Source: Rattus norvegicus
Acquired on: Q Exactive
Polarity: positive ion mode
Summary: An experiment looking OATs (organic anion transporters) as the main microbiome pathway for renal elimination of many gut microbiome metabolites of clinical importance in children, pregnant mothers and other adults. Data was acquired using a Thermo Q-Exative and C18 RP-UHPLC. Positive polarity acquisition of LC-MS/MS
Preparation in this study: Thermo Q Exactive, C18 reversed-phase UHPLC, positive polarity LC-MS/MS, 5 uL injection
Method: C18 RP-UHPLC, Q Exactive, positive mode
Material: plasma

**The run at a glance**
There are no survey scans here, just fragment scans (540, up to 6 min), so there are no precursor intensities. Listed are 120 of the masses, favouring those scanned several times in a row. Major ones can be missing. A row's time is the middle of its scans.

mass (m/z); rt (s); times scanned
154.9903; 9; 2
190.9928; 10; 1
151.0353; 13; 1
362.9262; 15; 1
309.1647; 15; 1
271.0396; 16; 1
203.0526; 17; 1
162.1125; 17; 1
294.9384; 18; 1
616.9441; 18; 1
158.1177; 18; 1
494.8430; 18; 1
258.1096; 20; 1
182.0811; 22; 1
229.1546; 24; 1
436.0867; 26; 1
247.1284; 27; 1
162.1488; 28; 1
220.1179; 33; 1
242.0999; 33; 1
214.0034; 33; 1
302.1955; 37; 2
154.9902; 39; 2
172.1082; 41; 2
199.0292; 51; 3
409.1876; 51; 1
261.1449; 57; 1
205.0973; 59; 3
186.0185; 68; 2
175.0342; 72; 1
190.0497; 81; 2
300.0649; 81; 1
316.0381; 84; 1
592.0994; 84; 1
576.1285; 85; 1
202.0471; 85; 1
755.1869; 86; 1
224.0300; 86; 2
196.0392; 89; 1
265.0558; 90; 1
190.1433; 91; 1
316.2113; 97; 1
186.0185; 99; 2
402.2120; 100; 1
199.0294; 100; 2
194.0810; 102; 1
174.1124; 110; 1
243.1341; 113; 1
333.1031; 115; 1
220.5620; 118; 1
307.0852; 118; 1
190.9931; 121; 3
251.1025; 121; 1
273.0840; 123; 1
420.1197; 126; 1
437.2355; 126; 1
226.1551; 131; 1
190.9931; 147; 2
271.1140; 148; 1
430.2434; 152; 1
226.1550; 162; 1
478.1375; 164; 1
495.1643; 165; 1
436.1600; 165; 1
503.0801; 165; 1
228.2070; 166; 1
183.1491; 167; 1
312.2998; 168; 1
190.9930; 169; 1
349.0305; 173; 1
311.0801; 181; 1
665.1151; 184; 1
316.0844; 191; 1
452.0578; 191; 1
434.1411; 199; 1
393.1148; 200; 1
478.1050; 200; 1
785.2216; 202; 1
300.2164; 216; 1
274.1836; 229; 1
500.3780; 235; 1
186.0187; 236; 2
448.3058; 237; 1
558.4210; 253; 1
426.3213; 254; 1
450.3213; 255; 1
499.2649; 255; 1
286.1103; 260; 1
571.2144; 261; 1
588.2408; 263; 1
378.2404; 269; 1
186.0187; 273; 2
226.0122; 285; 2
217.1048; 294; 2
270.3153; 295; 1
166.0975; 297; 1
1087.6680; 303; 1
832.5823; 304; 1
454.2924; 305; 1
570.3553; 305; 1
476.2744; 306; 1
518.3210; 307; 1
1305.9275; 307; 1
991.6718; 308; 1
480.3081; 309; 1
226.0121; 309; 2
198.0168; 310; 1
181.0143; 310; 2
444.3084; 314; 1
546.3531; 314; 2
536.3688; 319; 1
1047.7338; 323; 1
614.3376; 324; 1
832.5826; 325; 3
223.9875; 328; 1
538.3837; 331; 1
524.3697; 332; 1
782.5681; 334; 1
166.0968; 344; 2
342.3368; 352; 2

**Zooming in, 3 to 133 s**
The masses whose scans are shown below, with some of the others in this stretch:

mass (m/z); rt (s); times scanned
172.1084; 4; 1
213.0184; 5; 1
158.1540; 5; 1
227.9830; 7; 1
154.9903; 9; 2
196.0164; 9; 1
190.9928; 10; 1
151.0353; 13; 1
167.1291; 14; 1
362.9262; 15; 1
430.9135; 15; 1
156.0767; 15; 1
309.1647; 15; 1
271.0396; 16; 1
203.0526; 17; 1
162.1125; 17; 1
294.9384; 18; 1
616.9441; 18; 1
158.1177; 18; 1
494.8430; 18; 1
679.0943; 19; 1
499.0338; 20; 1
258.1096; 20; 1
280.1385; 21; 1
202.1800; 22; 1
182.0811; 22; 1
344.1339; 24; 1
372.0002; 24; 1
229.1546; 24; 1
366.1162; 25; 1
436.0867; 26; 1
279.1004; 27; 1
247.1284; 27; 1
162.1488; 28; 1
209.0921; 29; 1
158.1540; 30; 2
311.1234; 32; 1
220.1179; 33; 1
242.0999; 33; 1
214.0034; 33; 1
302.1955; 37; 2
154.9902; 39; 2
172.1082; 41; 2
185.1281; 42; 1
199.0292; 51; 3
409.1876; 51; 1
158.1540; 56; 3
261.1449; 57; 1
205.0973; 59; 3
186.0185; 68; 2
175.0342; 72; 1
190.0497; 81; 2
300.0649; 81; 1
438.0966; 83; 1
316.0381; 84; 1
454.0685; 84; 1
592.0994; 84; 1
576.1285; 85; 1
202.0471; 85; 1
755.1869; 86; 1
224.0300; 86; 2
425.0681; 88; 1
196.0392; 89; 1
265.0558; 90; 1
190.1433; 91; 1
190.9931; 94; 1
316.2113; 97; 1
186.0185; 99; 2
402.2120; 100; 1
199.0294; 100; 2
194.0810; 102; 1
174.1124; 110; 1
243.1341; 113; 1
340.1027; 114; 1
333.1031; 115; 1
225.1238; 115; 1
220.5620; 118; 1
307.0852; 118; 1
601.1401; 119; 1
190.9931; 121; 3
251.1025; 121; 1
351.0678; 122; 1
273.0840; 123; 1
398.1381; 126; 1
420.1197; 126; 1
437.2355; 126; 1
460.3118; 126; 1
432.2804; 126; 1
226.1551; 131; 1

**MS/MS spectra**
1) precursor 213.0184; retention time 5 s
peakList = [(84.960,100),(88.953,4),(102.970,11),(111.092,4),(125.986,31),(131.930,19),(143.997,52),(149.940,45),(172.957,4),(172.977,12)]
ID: Reads as inorganic or metal-containing ion.

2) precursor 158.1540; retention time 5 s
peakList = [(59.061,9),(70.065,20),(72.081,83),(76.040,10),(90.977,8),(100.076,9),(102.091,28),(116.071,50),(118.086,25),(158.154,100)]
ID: C9H20NO+; most likely C9H19NO as [M+H]+. No structure assigned.
Peak assignments:
- 158.154 = C9H20NO+ precursor
- 102.091 = C5H12NO+ loss of C4H8
- 100.076 = C5H10NO+ loss of C4H10
- 72.081 = C4H10N+ loss of C5H10O
- 70.065 = C4H8N+ loss of C5H12O

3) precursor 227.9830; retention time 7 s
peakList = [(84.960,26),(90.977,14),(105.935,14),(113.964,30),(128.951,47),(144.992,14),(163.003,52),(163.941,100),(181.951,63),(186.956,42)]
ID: Reads as inorganic or metal-containing ion.

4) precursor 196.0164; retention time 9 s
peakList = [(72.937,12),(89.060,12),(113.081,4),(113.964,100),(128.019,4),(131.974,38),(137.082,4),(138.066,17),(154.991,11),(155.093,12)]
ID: Likely iron adduct ion: FeC6H10N3O+.

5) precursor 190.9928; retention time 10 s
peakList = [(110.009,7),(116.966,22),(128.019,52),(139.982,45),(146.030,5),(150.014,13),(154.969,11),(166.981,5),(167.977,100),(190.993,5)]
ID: Reads as inorganic or metal-containing ion.

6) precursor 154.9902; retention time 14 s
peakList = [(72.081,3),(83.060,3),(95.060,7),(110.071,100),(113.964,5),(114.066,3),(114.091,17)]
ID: Likely iron adduct ion: FeC4H7N2O+. A better scan would help confirm this.

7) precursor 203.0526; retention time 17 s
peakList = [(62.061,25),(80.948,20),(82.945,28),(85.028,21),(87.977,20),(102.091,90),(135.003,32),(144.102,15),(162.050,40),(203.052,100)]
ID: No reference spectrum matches. Formula: undetermined.

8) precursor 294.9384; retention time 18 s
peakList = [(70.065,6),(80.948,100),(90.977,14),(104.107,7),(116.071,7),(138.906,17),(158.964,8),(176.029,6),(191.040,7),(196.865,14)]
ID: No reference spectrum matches. Formula: undetermined. Small ions: 70.065 C4H8N+.

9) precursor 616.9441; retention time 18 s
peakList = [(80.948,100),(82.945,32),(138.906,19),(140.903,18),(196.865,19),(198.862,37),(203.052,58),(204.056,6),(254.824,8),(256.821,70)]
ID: Reads as inorganic or metal-containing ion.

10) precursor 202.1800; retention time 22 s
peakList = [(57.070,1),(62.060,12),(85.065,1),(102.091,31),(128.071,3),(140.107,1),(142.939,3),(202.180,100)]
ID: Likely 4-Hydroxy-1-(2-hydroxyethyl)-2,2,6,6-tetramethylpiperidine, CC1(C)CC(O)CC(C)(C)N1CCO (C11H23NO2, [M+H]+). Class: Piperidines.
Peak assignments:
- 202.180 = C11H24NO2+ precursor
- 102.091 = C5H12NO+
- 62.060 = C2H8NO+
Structure candidates for C11H23NO2 [M+H]+, most likely first:
- 4-Hydroxy-1-(2-hydroxyethyl)-2,2,6,6-tetramethylpiperidine, CC1(C)CC(O)CC(C)(C)N1CCO 0.77
- 1-(2-hydroxyethyl)-2,2,5,6-tetramethylpiperidin-4-ol, CC1C(O)CC(C)(C)N(CCO)C1C 0.04
- 1-(2-hydroxyethyl)-2,2,5,5-tetramethylpiperidin-4-ol, CC1(C)CN(CCO)C(C)(C)CC1O 0.04
- other 0.15

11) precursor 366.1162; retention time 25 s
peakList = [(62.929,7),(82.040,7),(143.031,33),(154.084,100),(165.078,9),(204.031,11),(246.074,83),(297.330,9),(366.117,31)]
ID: C15H21NNaO8+; most likely C15H21NO8 as [M+Na]+. No structure assigned. Class: Carboxylic acids and derivatives. A better scan would help confirm this.
Peak assignments:
- 366.117 = C15H21NNaO8+ precursor
- 246.074 = C11H13NNaO4+
- 154.084 = C6H13NNaO2+
- 143.031 = C4H8NaO4+
Structure candidates for C15H21NO8 [M+Na]+, most likely first:
- O=CC(NC(Cc1ccc(O)cc1)C(=O)O)C(O)C(O)C(O)CO (in silico) 0.08
- N-(1-deoxy-fructopyranos-1-yl)-tyrosine betaine, O=C(O)C(Cc1ccc(O)cc1)NCC1(O)OCC(O)C(O)C1O 0.06
- O=C(O)C(Cc1ccc(O)cc1)N=CC(O)C(O)C(O)C(O)CO (in silico) 0.03
- other 0.83

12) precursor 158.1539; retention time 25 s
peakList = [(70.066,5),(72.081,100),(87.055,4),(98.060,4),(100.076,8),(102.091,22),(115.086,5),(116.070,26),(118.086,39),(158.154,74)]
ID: C9H20NO+; most likely C9H19NO as [M+H]+. No structure assigned.
Peak assignments:
- 158.154 = C9H20NO+ precursor
- 102.091 = C5H12NO+ loss of C4H8
- 100.076 = C5H10NO+ loss of C4H10
- 72.081 = C4H10N+ loss of C5H10O
- 70.066 = C4H8N+ loss of C5H12O

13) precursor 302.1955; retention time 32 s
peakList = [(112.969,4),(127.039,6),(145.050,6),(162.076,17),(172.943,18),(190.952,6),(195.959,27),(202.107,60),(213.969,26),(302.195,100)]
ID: [M+H]+ of C15H27NO5; best candidate, uncertain: CC1(C)CC(O)CC(C)(C)N1CCOC(=O)CCC(=O)O. A better scan would help confirm this.
Peak assignments:
- 302.195 = C15H28NO5+ precursor
- 202.107 = C9H16NO4+
- 162.076 = C6H12NO4+
- 145.050 = C6H9O4+
- 127.039 = C6H7O3+
Structure candidates for C15H27NO5 [M+H]+, most likely first:
- CC1(C)CC(O)CC(C)(C)N1CCOC(=O)CCC(=O)O 0.65
- other 0.35

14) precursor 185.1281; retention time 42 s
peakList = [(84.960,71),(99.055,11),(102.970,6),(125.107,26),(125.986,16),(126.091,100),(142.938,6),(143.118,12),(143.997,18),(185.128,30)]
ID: C9H17N2O2+; most likely C9H16N2O2 as [M+H]+. No structure assigned.
Peak assignments:
- 185.128 = C9H17N2O2+ precursor
- 143.118 = C7H15N2O+ loss of C2H2O
- 126.091 = C7H12NO+ loss of C2H5NO
- 125.107 = C7H13N2+ loss of C2H4O2
- 99.055 = C4H7N2O+ loss of C5H10O
Structure candidates for C9H16N2O2 [M+H]+, most likely first:
- N-[3-(2-oxopyrrolidin-1-yl)propyl]acetamide, CC(=O)NCCCN1CCCC1=O 0.51
- other 0.49

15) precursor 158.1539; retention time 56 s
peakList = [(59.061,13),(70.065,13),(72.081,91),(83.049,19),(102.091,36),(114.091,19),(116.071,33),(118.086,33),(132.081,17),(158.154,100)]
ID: C9H20NO+; most likely C9H19NO as [M+H]+. No structure assigned.
Peak assignments:
- 158.154 = C9H20NO+ precursor
- 114.091 = C6H12NO+ loss of C3H8
- 102.091 = C5H12NO+ loss of C4H8
- 83.049 = C5H7O+
- 72.081 = C4H10N+ loss of C5H10O
- 70.065 = C4H8N+ loss of C5H12O

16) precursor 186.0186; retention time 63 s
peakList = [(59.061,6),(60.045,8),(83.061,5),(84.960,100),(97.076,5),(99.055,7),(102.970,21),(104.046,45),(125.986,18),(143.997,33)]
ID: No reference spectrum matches. Formula: undetermined. Small ions: 60.045 C2H6NO+.

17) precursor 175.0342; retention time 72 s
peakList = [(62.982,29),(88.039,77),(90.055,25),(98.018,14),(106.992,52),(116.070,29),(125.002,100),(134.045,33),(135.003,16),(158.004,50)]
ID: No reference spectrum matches. Formula: undetermined. Small ions: 88.039 C3H6NO2+.

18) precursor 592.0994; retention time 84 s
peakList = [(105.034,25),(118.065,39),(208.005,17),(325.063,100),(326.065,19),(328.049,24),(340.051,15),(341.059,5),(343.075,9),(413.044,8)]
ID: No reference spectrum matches. Tentative formulas, best first: C22H26NO16S+, score 0.21. Small ions: 118.065 C8H8N+.

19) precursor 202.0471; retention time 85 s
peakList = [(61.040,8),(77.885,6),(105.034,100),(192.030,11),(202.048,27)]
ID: Likely Hippuric acid, O=C(O)CNC(=O)c1ccccc1 (C9H9NO3, [M+Na]+). Class: Benzene and substituted derivatives. This ion alone may not settle the call.
Peak assignments:
- 202.048 = C9H9NNaO3+ precursor
- 105.034 = C7H5O+ benzoyl

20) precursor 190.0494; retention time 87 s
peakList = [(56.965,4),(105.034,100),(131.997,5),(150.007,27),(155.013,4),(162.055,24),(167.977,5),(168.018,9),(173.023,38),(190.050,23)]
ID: C10H8NO3+; most likely C10H7NO3 as [M+H]+. No structure assigned.
Peak assignments:
- 190.050 = C10H8NO3+ precursor
- 162.055 = C9H8NO2+ loss of CO
- 105.034 = C7H5O+ loss of C3H3NO2
Structure candidates for C10H7NO3 [M+H]+, most likely first:
- O=C1OC(c2ccccc2)=NC1=CO 0.43
- 4-benzoylazetidine-2,3-dione, O=C1NC(C(=O)c2ccccc2)C1=O 0.04
- other 0.53

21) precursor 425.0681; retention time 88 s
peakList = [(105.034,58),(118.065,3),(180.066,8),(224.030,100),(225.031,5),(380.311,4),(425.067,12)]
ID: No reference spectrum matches. Tentative formulas, best first: C14H21N2O9S2+, score 0.20.

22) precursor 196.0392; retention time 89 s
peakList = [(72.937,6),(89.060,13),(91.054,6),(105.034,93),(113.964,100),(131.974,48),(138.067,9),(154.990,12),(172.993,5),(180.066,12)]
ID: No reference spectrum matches. Formula: undetermined. Small ions: 89.060 C4H9O2+.

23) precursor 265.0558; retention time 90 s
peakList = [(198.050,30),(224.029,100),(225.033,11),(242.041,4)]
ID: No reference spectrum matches. Tentative formulas, best first: C10H9N4O5+, score 0.20.

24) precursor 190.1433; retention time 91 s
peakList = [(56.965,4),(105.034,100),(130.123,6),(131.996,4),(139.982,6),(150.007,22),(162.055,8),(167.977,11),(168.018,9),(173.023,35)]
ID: Ion formula probably C9H20NO3+. Some main peaks are unassigned, so the spectrum may be mixed.

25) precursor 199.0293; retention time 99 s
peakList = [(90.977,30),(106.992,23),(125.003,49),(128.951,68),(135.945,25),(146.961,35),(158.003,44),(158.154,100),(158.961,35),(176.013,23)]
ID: Likely iron adduct ion: FeC7H13NO2+.

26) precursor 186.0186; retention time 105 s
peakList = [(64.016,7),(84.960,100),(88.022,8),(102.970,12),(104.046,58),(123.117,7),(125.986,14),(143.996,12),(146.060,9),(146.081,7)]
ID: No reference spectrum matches. Formula: undetermined.

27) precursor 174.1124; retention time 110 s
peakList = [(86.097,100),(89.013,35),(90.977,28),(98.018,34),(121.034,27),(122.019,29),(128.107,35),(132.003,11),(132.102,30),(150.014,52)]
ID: C8H16NO3+; most likely C8H15NO3 as [M+H]+. No structure assigned.

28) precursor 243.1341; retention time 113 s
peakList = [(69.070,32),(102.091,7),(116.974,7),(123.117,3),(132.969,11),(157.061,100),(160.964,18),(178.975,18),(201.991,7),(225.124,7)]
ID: Ion formula probably C11H19N2O4+. The call may need more than this one scan.
Peak assignments:
- 225.124 = C11H17N2O3+ loss of H2O
- 157.061 = C6H9N2O3+ loss of C5H10O
- 102.091 = C5H12NO+
- 69.070 = C5H9+
Structure candidates for C11H18N2O4 [M+H]+, most likely first:
- Naepl, CC(=O)NC(CCCCNC=CC=O)C(=O)O 0.28
- other 0.72

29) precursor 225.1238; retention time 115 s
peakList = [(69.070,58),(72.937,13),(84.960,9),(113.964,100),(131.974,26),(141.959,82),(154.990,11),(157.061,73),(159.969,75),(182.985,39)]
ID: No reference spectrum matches. Formula: undetermined. Precursor loses C5H8 to 157.061. Small ions: 157.061 C6H9N2O3+, 69.070 C5H9+.

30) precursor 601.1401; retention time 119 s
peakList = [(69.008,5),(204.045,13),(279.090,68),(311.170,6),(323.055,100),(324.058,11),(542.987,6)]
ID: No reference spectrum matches. Tentative formulas, best first: C19H30N4O16P+, score 0.12.

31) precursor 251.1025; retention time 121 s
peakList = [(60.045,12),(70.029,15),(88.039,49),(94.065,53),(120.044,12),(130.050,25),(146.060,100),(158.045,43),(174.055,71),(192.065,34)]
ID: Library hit: CC(=O)NC(CC(=O)c1ccccc1N)C(=O)O; C12H14N2O4; [M+H]+. Isomers are not excluded.
Peak assignments:
- 192.065 = C10H10NO3+ (piece *C(CC(=O)c1ccccc1N)C(=O)O)
- 174.055 = C10H8NO2+ loss of C2H7NO2
- 158.045 = C6H8NO4+ (piece *C(=O)CC(NC(C)=O)C(=O)O)
- 146.060 = C9H8NO+
- 130.050 = C5H8NO3+ (piece *CC(NC(C)=O)C(=O)O)
- 120.044 = C7H6NO+ (piece *C(=O)c1ccccc1N)
- 94.065 = C6H8N+ (piece *c1ccccc1N)
- 88.039 = C3H6NO2+
- 70.029 = C3H4NO+
- 60.045 = C2H6NO+

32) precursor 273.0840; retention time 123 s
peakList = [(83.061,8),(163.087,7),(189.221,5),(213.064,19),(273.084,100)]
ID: Comes out with scan 31, and the two masses fit one molecule, C12H14N2O4, as [M+H]+ there and [M+Na]+ here. That would make the ion C12H14N2NaO4+.
Peak assignments:
- 273.084 = C12H14N2NaO4+ precursor
- 213.064 = C10H10N2NaO2+ loss of C2H4O2
- 163.087 = C9H11N2O+
- 83.061 = C4H7N2+

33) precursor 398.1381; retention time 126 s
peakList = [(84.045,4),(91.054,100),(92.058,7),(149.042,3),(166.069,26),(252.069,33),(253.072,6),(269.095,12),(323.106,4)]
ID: [M+H]+ of C17H23N3O6S; probably S-Benzylglutathione, NC(CCC(=O)NC(CSCc1ccccc1)C(=O)NCC(=O)O)C(=O)O or a near isomer. Class: Carboxylic acids and derivatives.
Peak assignments:
- 269.095 = C12H17N2O3S+
- 252.069 = C12H14NO3S+
- 166.069 = C9H12NS+
- 91.054 = C7H7+

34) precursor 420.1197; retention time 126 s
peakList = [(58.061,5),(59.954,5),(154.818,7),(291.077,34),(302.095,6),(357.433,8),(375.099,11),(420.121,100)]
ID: Appears at about the same time as scan 33, and together they fit one molecule, C17H23N3O6S, as [M+H]+ there and [M+Na]+ here. The ion is then C17H23N3NaO6S+.
Peak assignments:
- 420.121 = C17H23N3NaO6S+ precursor
- 375.099 = C16H20N2NaO5S+ loss of CH3NO
- 291.077 = C12H16N2NaO3S+
Structure candidates for C17H23N3O6S [M+Na]+, most likely first:
- S-Benzylglutathione, NC(CCC(=O)NC(CSCc1ccccc1)C(=O)NCC(=O)O)C(=O)O 0.27
- NC(CCC(=O)NC(CS)C(=O)NC(Cc1ccccc1)C(=O)O)C(=O)O (in silico) 0.03
- other 0.70

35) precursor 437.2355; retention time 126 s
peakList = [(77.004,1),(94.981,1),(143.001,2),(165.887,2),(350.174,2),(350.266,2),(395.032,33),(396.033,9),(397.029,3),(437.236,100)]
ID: Composition C18H38NaO10+; not identified further. This ion alone may not settle the call.

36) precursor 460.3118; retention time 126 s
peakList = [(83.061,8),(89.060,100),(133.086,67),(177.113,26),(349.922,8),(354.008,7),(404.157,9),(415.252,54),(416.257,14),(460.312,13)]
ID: [M+NH4]+ of C20H42O10; best candidate, uncertain: PEG-10EO, CCOCCOCCOCCOCCOCCOCCOCCOCCOCCO. Class: Organooxygen compounds.
Peak assignments:
- 460.312 = C20H46NO10+ precursor
- 415.252 = C18H39O10+ loss of C2H7N
- 177.113 = C8H17O4+
- 133.086 = C6H13O3+
- 89.060 = C4H9O2+
Structure candidates for C20H42O10 [M+NH4]+, most likely first:
- PEG-10EO, CCOCCOCCOCCOCCOCCOCCOCCOCCOCCO 0.52
- other 0.48

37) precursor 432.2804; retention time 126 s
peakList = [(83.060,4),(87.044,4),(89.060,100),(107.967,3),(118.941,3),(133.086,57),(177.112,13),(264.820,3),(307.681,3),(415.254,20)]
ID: Likely Nonaethylene glycol, OCCOCCOCCOCCOCCOCCOCCOCCOCCO (C18H38O10, [M+NH4]+). Class: Organooxygen compounds.
Peak assignments:
- 415.254 = C18H39O10+ loss of NH3
- 177.112 = C8H17O4+ (piece *CCOCCOCCOCCO)
- 133.086 = C6H13O3+ (piece *CCOCCOCCO)
- 89.060 = C4H9O2+ (piece *CCOCCO)
- 87.044 = C4H7O2+
Structure candidates for C18H38O10 [M+NH4]+, most likely first:
- Nonaethylene glycol, OCCOCCOCCOCCOCCOCCOCCOCCOCCO 0.87
- other 0.13

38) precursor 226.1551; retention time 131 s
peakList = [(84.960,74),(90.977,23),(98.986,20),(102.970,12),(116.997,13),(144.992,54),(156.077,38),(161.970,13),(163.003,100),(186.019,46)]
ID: Ion formula probably C11H20N3O2+. A better scan would help confirm this. Some main peaks are unassigned, so the spectrum may be mixed.

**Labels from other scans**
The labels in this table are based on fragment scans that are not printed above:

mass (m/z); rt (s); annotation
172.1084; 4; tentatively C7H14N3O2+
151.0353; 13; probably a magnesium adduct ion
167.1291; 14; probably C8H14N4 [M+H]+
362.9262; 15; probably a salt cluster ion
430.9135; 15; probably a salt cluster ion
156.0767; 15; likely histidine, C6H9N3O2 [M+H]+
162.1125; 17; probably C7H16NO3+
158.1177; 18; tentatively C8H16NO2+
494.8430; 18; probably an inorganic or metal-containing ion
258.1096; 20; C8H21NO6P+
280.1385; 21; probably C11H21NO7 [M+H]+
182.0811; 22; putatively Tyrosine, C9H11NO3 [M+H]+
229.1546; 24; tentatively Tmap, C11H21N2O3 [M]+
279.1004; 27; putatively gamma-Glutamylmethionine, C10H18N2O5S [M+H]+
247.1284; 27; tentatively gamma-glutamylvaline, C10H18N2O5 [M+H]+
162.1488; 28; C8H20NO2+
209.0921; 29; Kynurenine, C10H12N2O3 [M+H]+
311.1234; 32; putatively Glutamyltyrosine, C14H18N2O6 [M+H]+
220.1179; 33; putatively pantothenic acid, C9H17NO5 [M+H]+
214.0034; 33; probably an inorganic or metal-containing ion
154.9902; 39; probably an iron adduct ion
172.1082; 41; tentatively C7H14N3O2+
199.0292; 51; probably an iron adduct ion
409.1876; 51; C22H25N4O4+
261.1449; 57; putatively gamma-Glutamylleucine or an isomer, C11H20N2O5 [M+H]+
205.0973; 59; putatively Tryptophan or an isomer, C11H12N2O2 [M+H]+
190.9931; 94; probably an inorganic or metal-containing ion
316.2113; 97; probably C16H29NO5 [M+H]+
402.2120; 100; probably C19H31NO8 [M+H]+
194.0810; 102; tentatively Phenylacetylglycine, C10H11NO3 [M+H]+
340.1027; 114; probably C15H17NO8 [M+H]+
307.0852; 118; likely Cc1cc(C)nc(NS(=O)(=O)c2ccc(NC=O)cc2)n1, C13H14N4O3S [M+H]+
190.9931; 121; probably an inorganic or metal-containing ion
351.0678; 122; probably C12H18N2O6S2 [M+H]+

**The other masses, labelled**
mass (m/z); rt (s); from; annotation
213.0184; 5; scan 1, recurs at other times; probably an inorganic or metal-containing ion (perhaps background, or a peak's tail)
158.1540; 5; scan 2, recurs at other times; probably C9H19NO [M+H]+ (perhaps background, or a peak's tail)
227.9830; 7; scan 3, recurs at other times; probably an inorganic or metal-containing ion (perhaps background, or a peak's tail)
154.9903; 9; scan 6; probably an iron adduct ion
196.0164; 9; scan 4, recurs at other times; probably an iron adduct ion (perhaps background, or a peak's tail)
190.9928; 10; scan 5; probably an inorganic or metal-containing ion
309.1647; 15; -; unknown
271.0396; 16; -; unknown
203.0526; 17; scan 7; unknown
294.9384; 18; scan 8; unknown
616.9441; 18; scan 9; probably an inorganic or metal-containing ion
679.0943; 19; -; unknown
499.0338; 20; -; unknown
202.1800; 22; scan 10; likely 4-Hydroxy-1-(2-hydroxyethyl)-2,2,6,6-tetramethylpiperidine, C11H23NO2 [M+H]+, usually a lab contaminant
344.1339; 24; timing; probably [M+H]+ of the molecule that gives 366.1162 (C15H21NO8)
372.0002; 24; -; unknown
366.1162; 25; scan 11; probably C15H21NO8 [M+Na]+
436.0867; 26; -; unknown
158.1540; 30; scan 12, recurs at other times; probably C9H19NO [M+H]+ (perhaps background, or a peak's tail)
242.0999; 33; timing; probably [M+Na]+ of the molecule that gives 220.1179 (putatively pantothenic acid)
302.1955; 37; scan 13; tentatively CC1(C)CC(O)CC(C)(C)N1CCOC(=O)CCC(=O)O, C15H27NO5 [M+H]+, usually a lab contaminant
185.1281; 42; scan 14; probably C9H16N2O2 [M+H]+
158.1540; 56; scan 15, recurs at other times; probably C9H19NO [M+H]+ (perhaps background, or a peak's tail)
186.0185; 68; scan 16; unknown
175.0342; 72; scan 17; unknown
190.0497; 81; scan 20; probably C10H7NO3 [M+H]+
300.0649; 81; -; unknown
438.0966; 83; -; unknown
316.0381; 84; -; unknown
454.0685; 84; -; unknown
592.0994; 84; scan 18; unknown
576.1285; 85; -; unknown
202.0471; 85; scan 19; likely Hippuric acid, C9H9NO3 [M+Na]+
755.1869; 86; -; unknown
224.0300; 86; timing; probably [M+2Na-H]+ of the molecule that gives 202.0471 (likely Hippuric acid)
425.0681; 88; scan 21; unknown
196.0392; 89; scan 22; unknown
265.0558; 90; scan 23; unknown
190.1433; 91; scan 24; tentatively C9H20NO3+ (the spectrum may be mixed)
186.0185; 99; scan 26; unknown
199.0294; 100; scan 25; probably an iron adduct ion
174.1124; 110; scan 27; probably C8H15NO3 [M+H]+
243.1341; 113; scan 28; tentatively C11H19N2O4+
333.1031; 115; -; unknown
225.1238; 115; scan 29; unknown
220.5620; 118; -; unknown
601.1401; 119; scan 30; unknown
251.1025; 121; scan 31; putatively CC(=O)NC(CC(=O)c1ccccc1N)C(=O)O, C12H14N2O4 [M+H]+
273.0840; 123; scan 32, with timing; probably [M+Na]+ of the molecule that gives 251.1025 (putatively CC(=O)NC(CC(=O)c1ccccc1N)C(=O)O)
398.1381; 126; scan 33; likely S-Benzylglutathione or an isomer, C17H23N3O6S [M+H]+
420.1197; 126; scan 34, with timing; probably [M+Na]+ of the molecule that gives 398.1381 (likely S-Benzylglutathione or an isomer)
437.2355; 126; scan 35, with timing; probably [M+Na]+ of the molecule that gives 432.2804 (likely Nonaethylene glycol), usually a lab contaminant
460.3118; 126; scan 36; tentatively PEG-10EO, C20H42O10 [M+NH4]+, usually a lab contaminant
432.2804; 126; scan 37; likely Nonaethylene glycol, C18H38O10 [M+NH4]+, usually a lab contaminant
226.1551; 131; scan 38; tentatively C11H20N3O2+ (the spectrum may be mixed)

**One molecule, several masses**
- At 25 s, 2 masses probably come from one molecule, C15H21NO8: 366.1162 [M+Na]+ and 344.1339 [M+H]+.
- At 33 s, 2 masses probably come from one molecule, putatively pantothenic acid (C9H17NO5): 220.1179 [M+H]+ and 242.0999 [M+Na]+.
- At 85 s, 2 masses probably come from one molecule, likely Hippuric acid (C9H9NO3): 202.0471 [M+Na]+ and 224.0300 [M+2Na-H]+.
- At 121 s, 2 masses probably come from one molecule, putatively CC(=O)NC(CC(=O)c1ccccc1N)C(=O)O (C12H14N2O4): 251.1025 [M+H]+ and 273.0840 [M+Na]+.
- At 126 s, 2 masses probably come from one molecule, likely S-Benzylglutathione or an isomer (C17H23N3O6S): 398.1381 [M+H]+ and 420.1197 [M+Na]+.
- At 126 s, 2 masses probably come from one molecule, likely Nonaethylene glycol (C18H38O10), usually a lab contaminant: 432.2804 [M+NH4]+ and 437.2355 [M+Na]+.